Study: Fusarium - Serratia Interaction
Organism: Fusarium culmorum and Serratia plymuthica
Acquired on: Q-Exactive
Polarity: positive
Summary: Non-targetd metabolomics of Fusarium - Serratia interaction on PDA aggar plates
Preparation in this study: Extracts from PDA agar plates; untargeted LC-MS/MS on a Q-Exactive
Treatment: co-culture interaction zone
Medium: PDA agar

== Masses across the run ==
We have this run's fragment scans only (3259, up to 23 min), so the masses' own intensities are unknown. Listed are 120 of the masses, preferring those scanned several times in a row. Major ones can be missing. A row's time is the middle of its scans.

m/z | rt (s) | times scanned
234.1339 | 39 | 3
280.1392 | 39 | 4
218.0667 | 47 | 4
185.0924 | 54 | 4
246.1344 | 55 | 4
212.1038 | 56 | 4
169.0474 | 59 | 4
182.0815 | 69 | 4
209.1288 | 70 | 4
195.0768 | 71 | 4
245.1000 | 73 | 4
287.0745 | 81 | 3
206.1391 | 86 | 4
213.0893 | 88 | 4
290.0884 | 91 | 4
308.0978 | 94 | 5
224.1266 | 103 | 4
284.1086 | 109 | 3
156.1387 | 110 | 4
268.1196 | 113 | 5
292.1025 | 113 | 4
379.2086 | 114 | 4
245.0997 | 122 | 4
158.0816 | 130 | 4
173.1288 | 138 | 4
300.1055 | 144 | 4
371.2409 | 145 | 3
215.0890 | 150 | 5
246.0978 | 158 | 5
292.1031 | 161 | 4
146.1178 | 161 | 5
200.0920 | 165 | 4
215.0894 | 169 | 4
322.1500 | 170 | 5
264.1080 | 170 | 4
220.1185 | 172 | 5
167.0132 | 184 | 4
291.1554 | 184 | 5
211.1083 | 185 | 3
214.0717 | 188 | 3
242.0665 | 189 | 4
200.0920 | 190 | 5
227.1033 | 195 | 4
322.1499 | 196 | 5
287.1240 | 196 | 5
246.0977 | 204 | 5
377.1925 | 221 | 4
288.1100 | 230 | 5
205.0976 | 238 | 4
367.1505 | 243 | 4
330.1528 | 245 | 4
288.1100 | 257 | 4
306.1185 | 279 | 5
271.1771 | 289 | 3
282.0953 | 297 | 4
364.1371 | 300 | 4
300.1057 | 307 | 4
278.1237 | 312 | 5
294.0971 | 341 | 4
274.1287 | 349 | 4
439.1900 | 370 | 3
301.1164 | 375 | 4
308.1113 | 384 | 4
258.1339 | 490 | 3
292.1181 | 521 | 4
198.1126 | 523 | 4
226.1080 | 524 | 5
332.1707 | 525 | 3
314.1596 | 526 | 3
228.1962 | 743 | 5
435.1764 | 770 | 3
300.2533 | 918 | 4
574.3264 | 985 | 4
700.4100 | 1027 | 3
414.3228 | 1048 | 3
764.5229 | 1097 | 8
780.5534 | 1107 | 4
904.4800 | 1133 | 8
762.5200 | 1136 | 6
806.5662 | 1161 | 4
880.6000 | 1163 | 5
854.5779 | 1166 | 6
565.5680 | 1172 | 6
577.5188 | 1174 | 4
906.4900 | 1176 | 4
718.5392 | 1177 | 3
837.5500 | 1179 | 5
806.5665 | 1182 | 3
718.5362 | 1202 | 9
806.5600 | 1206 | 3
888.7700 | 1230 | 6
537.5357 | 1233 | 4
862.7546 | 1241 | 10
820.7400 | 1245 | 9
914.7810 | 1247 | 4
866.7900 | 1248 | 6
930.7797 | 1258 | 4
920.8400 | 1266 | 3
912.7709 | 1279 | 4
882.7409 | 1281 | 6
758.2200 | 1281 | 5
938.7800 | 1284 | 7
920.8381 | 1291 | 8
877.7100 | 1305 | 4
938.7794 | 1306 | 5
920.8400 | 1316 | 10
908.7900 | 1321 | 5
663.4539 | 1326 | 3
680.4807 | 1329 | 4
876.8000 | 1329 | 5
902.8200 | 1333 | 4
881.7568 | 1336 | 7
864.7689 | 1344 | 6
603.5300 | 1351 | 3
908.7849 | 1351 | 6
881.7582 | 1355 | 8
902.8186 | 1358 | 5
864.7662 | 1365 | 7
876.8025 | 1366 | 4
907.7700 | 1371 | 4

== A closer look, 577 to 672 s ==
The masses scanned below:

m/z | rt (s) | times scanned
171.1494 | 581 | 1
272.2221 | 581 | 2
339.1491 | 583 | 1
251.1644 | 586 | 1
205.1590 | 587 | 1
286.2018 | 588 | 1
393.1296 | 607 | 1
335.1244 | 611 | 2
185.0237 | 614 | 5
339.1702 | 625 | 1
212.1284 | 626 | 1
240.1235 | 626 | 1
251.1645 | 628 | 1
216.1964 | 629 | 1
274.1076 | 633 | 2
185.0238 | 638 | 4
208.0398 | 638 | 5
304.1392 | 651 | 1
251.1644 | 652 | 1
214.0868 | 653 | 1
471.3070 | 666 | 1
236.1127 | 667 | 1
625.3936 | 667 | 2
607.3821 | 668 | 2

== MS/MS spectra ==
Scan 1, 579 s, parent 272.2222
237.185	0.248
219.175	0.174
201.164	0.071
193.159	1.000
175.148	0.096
Likely formula C15H26O3 ([M+NH4]+, ion C15H30NO3+).
Peaks:
- 175.148 = C13H19+
- 193.159 = C13H21O+
- 201.164 = C15H21+
- 219.175 = C15H23O+ (loss of 2 H2O + NH3)
- 237.185 = C15H25O2+ (loss of H2O + NH3)

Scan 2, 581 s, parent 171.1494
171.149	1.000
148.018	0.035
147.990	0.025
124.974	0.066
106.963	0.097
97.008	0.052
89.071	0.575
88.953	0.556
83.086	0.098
Likely formula C9H18N2O ([M+H]+, ion C9H19N2O+).

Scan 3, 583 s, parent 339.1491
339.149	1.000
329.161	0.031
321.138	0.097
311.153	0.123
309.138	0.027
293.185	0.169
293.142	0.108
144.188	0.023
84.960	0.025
Losses from the precursor: H2O to 321.138, CO to 311.153, CH2O to 309.138, CH2O2 to 293.142.

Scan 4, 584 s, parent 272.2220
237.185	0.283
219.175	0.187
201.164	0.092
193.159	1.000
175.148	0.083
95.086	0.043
Likely formula C15H26O3 ([M+NH4]+, ion C15H30NO3+).
Peaks:
- 95.086 = C7H11+
- 175.148 = C13H19+
- 193.159 = C13H21O+
- 201.164 = C15H21+
- 219.175 = C15H23O+ (loss of 2 H2O + NH3)
- 237.185 = C15H25O2+ (loss of H2O + NH3)

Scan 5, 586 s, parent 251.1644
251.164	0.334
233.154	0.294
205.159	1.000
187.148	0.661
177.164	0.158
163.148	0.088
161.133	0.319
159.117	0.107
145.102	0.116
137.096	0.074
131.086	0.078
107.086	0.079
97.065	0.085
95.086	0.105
Ion formula C15H23O3+; adduct and structure open.
Peaks:
- 95.086 = C7H11+
- 97.065 = C6H9O+
- 107.086 = C8H11+
- 131.086 = C10H11+
- 137.096 = C9H13O+
- 145.102 = C11H13+
- 159.117 = C12H15+ (loss of C3H8O3)
- 161.133 = C12H17+ (loss of C3H6O3)
- 163.148 = C12H19+ (loss of C3H4O3)
- 177.164 = C13H21+ (loss of C2H2O3)
- 187.148 = C14H19+ (loss of CH2O2 + H2O)
- 205.159 = C14H21O+ (loss of CH2O2)
- 233.154 = C15H21O2+ (loss of H2O)
- 251.164 = precursor

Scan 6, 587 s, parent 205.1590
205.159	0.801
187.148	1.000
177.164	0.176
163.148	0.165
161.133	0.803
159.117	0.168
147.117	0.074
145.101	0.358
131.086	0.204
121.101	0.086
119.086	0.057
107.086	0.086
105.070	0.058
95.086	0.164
Ion formula C14H21O+; adduct and structure open.
Peaks:
- 95.086 = C7H11+
- 105.070 = C8H9+
- 107.086 = C8H11+ (loss of C6H10O)
- 119.086 = C9H11+ (loss of C5H10O)
- 121.101 = C9H13+ (loss of C5H8O)
- 131.086 = C10H11+ (loss of C4H10O)
- 145.101 = C11H13+ (loss of C3H8O)
- 147.117 = C11H15+ (loss of C3H6O)
- 159.117 = C12H15+ (loss of C2H6O)
- 161.133 = C12H17+ (loss of C2H4O)
- 163.148 = C12H19+ (loss of C2H2O)
- 177.164 = C13H21+ (loss of CO)
- 187.148 = C14H19+ (loss of H2O)
- 205.159 = precursor

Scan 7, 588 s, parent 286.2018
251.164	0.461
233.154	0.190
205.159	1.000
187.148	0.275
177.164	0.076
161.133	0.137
Likely formula C15H24O4 ([M+NH4]+, ion C15H28NO4+).
Peaks:
- 161.133 = C12H17+
- 177.164 = C13H21+
- 187.148 = C14H19+
- 205.159 = C14H21O+
- 233.154 = C15H21O2+ (loss of 2 H2O + NH3)
- 251.164 = C15H23O3+ (loss of H2O + NH3)

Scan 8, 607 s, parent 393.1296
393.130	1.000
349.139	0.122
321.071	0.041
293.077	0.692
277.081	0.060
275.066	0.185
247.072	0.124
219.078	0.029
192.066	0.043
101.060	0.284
Tentative formulas, best first: C18H21N2O8+, score 0.68. If right, neutral C18H20N2O8, [M+H]+. Assuming C18H21N2O8+: assigned product ions: 349.139 C17H21N2O6+, 321.071 C14H13N2O7+, 293.077 C13H13N2O6+, 277.081 C13H13N2O5+, 275.066 C13H11N2O5+, 247.072 C12H11N2O4+, 192.066 C10H10NO3+, 101.060 C5H9O2+. Losses from the precursor: CO2 to 349.139, C6H10O4 to 247.072.

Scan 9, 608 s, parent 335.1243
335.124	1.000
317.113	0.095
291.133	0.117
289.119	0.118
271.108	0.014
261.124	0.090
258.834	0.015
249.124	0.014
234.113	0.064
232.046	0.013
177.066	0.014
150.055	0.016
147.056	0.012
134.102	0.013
Likely formula C16H18N2O6 ([M+H]+, ion C16H19N2O6+).
Peaks:
- 147.056 = C8H7N2O+
- 150.055 = C8H8NO2+
- 177.066 = C9H9N2O2+
- 234.113 = C13H16NO3+
- 249.124 = C13H17N2O3+ (loss of C3H2O3)
- 261.124 = C14H17N2O3+ (loss of C2H2O3)
- 271.108 = C15H15N2O3+ (loss of CH2O2 + H2O)
- 289.119 = C15H17N2O4+ (loss of CH2O2)
- 291.133 = C15H19N2O4+ (loss of CO2)
- 317.113 = C16H17N2O5+ (loss of H2O)
- 335.124 = precursor

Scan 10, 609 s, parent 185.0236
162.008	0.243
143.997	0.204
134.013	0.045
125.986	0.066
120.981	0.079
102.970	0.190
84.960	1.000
Probably not a sample metabolite as such: calcium adduct ion, CaC5H9N2O3+.

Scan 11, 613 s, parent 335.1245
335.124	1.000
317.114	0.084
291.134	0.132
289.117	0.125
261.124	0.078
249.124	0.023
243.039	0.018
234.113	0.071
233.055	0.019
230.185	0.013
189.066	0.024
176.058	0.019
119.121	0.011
Likely formula C16H18N2O6 ([M+H]+, ion C16H19N2O6+).
Peaks:
- 176.058 = C9H8N2O2+•
- 189.066 = C10H9N2O2+
- 233.055 = C11H9N2O4+
- 234.113 = C13H16NO3+
- 249.124 = C13H17N2O3+ (loss of C3H2O3)
- 261.124 = C14H17N2O3+ (loss of C2H2O3)
- 289.117 = C15H17N2O4+ (loss of CH2O2)
- 291.134 = C15H19N2O4+ (loss of CO2)
- 317.114 = C16H17N2O5+ (loss of H2O)
- 335.124 = precursor

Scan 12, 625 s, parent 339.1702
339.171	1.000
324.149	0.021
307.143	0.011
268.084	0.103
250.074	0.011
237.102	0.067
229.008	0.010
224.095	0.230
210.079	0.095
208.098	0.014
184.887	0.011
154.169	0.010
Likely formula C20H22N2O3 ([M+H]+, ion C20H23N2O3+).
Peaks:
- 210.079 = C13H10N2O+•
- 224.095 = C14H12N2O+•
- 237.102 = C15H13N2O+
- 268.084 = C15H12N2O3+•
- 307.143 = C19H19N2O2+ (loss of CH4O)
- 339.171 = precursor

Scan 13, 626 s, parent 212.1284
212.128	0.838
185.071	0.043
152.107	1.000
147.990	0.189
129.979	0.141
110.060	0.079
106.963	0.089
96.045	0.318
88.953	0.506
Best ion formula, uncertain: C11H18NO3+.
Peaks:
- 96.045 = C5H6NO+
- 110.060 = C6H8NO+
- 152.107 = C9H14NO+ (loss of C2H4O2)
- 212.128 = precursor

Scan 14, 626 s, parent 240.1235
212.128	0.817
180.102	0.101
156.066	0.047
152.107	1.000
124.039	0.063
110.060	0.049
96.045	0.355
Likely formula C12H17NO4 ([M+H]+, ion C12H18NO4+).
Peaks:
- 96.045 = C5H6NO+
- 110.060 = C6H8NO+
- 124.039 = C6H6NO2+
- 152.107 = C9H14NO+ (loss of C3H4O3)
- 156.066 = C7H10NO3+ (loss of C5H8O)
- 180.102 = C10H14NO2+ (loss of C2H4O2)
- 212.128 = C11H18NO3+ (loss of CO)

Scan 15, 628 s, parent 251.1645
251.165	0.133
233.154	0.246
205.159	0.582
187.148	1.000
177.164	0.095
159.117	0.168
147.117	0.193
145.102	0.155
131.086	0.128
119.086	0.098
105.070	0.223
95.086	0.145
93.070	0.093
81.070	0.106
Likely formula C15H22O3 ([M+H]+, ion C15H23O3+).
Peaks:
- 81.070 = C6H9+
- 93.070 = C7H9+
- 95.086 = C7H11+
- 105.070 = C8H9+
- 119.086 = C9H11+
- 131.086 = C10H11+
- 145.102 = C11H13+
- 147.117 = C11H15+
- 159.117 = C12H15+ (loss of C3H8O3)
- 177.164 = C13H21+ (loss of C2H2O3)
- 187.148 = C14H19+ (loss of CH2O2 + H2O)
- 205.159 = C14H21O+ (loss of CH2O2)
- 233.154 = C15H21O2+ (loss of H2O)
- 251.165 = precursor

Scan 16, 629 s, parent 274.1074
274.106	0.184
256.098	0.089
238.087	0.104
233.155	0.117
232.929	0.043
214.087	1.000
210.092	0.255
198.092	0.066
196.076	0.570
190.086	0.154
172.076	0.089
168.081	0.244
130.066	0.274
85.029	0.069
Likely formula C15H15NO4 ([M+H]+, ion C15H16NO4+). Likely class: Indoles and derivatives.
Peaks:
- 85.029 = C4H5O2+
- 130.066 = C9H8N+
- 168.081 = C12H10N+
- 172.076 = C11H10NO+
- 190.086 = C11H12NO2+ (loss of C4H4O2)
- 196.076 = C13H10NO+ (loss of C2H6O3)
- 198.092 = C13H12NO+ (loss of C2H4O3)
- 210.092 = C14H12NO+ (loss of CH2O2 + H2O)
- 214.087 = C13H12NO2+ (loss of C2H4O2)
- 238.087 = C15H12NO2+ (loss of 2 H2O)
- 256.098 = C15H14NO3+ (loss of H2O)
- 274.106 = precursor

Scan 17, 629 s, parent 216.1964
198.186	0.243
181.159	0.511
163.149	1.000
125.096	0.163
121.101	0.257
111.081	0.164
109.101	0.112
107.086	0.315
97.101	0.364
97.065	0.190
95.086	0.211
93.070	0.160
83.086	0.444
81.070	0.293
Ion formula C12H26NO2+; adduct and structure open.
Peaks:
- 81.070 = C6H9+
- 83.086 = C6H11+
- 93.070 = C7H9+
- 95.086 = C7H11+
- 97.065 = C6H9O+
- 97.101 = C7H13+
- 107.086 = C8H11+
- 109.101 = C8H13+
- 111.081 = C7H11O+
- 121.101 = C9H13+
- 163.149 = C12H19+ (loss of 2 H2O + NH3)
- 181.159 = C12H21O+ (loss of H2O + NH3)
- 198.186 = C12H24NO+ (loss of H2O)

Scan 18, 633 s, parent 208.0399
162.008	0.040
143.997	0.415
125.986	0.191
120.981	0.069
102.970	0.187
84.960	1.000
Probably not a sample metabolite as such: calcium adduct ion, CaC7H10N3O2+.

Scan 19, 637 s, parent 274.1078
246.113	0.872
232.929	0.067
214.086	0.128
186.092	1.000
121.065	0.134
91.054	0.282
Ion formula C15H16NO4+; adduct and structure open.
Peaks:
- 91.054 = C7H7+
- 121.065 = C8H9O+
- 186.092 = C12H12NO+ (loss of C3H4O3)
- 214.086 = C13H12NO2+ (loss of C2H4O2)
- 246.113 = C14H16NO3+ (loss of CO)

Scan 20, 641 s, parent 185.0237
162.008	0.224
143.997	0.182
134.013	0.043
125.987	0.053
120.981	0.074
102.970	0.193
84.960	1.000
Probably not a sample metabolite as such: calcium adduct ion, CaC5H9N2O3+.

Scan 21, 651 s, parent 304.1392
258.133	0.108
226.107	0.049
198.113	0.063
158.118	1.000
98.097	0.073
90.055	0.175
Ion formula C13H22NO7+; adduct and structure open. Likely class: Carboxylic acids and derivatives.
Peaks:
- 90.055 = C3H8NO2+
- 98.097 = C6H12N+
- 158.118 = C8H16NO2+
- 198.113 = C10H16NO3+
- 226.107 = C11H16NO4+ (loss of C2H6O3)
- 258.133 = C12H20NO5+ (loss of CH2O2)

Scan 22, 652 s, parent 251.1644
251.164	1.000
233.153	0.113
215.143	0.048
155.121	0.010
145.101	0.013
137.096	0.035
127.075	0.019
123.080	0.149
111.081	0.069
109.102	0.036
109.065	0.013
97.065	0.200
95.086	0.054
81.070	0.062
Likely formula C15H22O3 ([M+H]+, ion C15H23O3+).
Peaks:
- 81.070 = C6H9+
- 95.086 = C7H11+
- 97.065 = C6H9O+
- 109.065 = C7H9O+
- 109.102 = C8H13+
- 111.081 = C7H11O+
- 123.080 = C8H11O+
- 127.075 = C7H11O2+
- 137.096 = C9H13O+
- 145.101 = C11H13+
- 215.143 = C15H19O+ (loss of 2 H2O)
- 233.153 = C15H21O2+ (loss of H2O)
- 251.164 = precursor

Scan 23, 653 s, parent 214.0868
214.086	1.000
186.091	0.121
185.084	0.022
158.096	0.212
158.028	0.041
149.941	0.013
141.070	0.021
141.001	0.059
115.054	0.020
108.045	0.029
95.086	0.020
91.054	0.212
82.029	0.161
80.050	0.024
Best ion formula, uncertain: C13H12NO2+.
Peaks:
- 80.050 = C5H6N+
- 82.029 = C4H4NO+
- 91.054 = C7H7+
- 108.045 = C6H6NO+
- 115.054 = C9H7+ (loss of C4H5NO2)
- 141.070 = C11H9+ (loss of C2H3NO2)
- 158.096 = C11H12N+ (loss of C2O2)
- 185.084 = C12H11NO+•
- 186.091 = C12H12NO+ (loss of CO)
- 214.086 = precursor

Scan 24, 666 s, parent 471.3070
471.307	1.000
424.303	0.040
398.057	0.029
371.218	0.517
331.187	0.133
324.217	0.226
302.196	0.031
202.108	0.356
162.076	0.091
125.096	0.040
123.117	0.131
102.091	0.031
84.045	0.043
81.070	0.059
Best ion formula, uncertain: C24H43N2O7+.
Peaks:
- 81.070 = C6H9+
- 84.045 = C4H6NO+
- 102.091 = C5H12NO+
- 123.117 = C9H15+
- 125.096 = C8H13O+
- 162.076 = C6H12NO4+
- 202.108 = C9H16NO4+
- 302.196 = C15H28NO5+
- 324.217 = C18H30NO4+
- 331.187 = C15H27N2O6+
- 371.218 = C18H31N2O6+
- 471.307 = precursor

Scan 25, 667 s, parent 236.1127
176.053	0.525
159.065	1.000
Tentatively triacetin, CC(=O)OCC(COC(C)=O)OC(C)=O or a related isomer (C9H14O6, [M+NH4]+).
Peaks:
- 159.065 = C7H11O4+ (loss of C2H7NO2)
Possible structures for C9H14O6 [M+NH4]+ (probability):
- triacetin, CC(=O)OCC(COC(C)=O)OC(C)=O, p=48%
- not listed, p=52%

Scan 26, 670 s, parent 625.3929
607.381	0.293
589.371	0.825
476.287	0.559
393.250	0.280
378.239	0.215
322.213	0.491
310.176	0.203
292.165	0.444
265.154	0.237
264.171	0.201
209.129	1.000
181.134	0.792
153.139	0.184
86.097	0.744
Likely formula C30H52N6O8 ([M+H]+, ion C30H53N6O8+).
Peaks:
- 86.097 = C5H12N+
- 153.139 = C9H17N2+
- 181.134 = C10H17N2O+
- 209.129 = C11H17N2O2+
- 264.171 = C14H22N3O2+
- 265.154 = C14H21N2O3+
- 292.165 = C15H22N3O3+
- 310.176 = C15H24N3O4+
- 322.213 = C17H28N3O3+
- 378.239 = C20H32N3O4+
- 476.287 = C24H38N5O5+
- 589.371 = C30H49N6O6+ (loss of 2 H2O)
- 607.381 = C30H51N6O7+ (loss of H2O)

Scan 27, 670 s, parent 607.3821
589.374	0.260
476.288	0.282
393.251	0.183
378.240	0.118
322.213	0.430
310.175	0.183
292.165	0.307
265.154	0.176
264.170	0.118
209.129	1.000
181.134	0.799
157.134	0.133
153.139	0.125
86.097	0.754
Likely formula C30H50N6O7 ([M+H]+, ion C30H51N6O7+).
Peaks:
- 86.097 = C5H12N+
- 153.139 = C9H17N2+
- 157.134 = C8H17N2O+
- 181.134 = C10H17N2O+
- 209.129 = C11H17N2O2+
- 264.170 = C14H22N3O2+
- 310.175 = C15H24N3O4+
- 322.213 = C17H28N3O3+
- 378.240 = C20H32N3O4+
- 393.251 = C20H33N4O4+
- 476.288 = C24H38N5O5+
- 589.374 = C30H49N6O6+ (loss of H2O)

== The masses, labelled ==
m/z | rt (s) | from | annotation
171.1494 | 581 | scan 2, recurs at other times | probably C9H18N2O [M+H]+ (perhaps background, or a peak's tail)
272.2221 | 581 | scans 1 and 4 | probably C15H26O3 [M+NH4]+
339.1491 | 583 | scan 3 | unknown
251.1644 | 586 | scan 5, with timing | probably [M+H-H2O]+ of the molecule that gives 286.2018 (C15H24O4)
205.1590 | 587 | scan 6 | C14H21O+
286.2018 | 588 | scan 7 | probably C15H24O4 [M+NH4]+
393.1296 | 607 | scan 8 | unknown
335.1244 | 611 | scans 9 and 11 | probably C16H18N2O6 [M+H]+
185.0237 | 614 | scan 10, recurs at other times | probably a calcium adduct ion (perhaps background, or a peak's tail)
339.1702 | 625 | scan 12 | probably C20H22N2O3 [M+H]+
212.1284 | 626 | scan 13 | tentatively C11H18NO3+
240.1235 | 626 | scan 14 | probably C12H17NO4 [M+H]+
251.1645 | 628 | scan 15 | probably C15H22O3 [M+H]+
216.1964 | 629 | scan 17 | C12H26NO2+
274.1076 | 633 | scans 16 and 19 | probably C15H15NO4 [M+H]+
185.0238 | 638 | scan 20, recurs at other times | probably a calcium adduct ion (perhaps background, or a peak's tail)
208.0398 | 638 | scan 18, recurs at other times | probably a calcium adduct ion (perhaps background, or a peak's tail)
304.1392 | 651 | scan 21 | C13H22NO7+
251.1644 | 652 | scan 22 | probably C15H22O3 [M+H]+
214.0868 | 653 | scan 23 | tentatively C13H12NO2+
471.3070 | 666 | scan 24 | tentatively C24H43N2O7+
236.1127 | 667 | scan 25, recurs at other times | tentatively triacetin or an isomer, C9H14O6 [M+NH4]+ (perhaps background, or a peak's tail)
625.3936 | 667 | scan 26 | probably C30H52N6O8 [M+H]+
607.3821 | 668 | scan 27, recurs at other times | probably C30H50N6O7 [M+H]+ (perhaps background, or a peak's tail)

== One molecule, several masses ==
- At 588 s, 2 masses probably come from one molecule, C15H24O4: 286.2018 [M+NH4]+ and 251.1644 [M+H-H2O]+.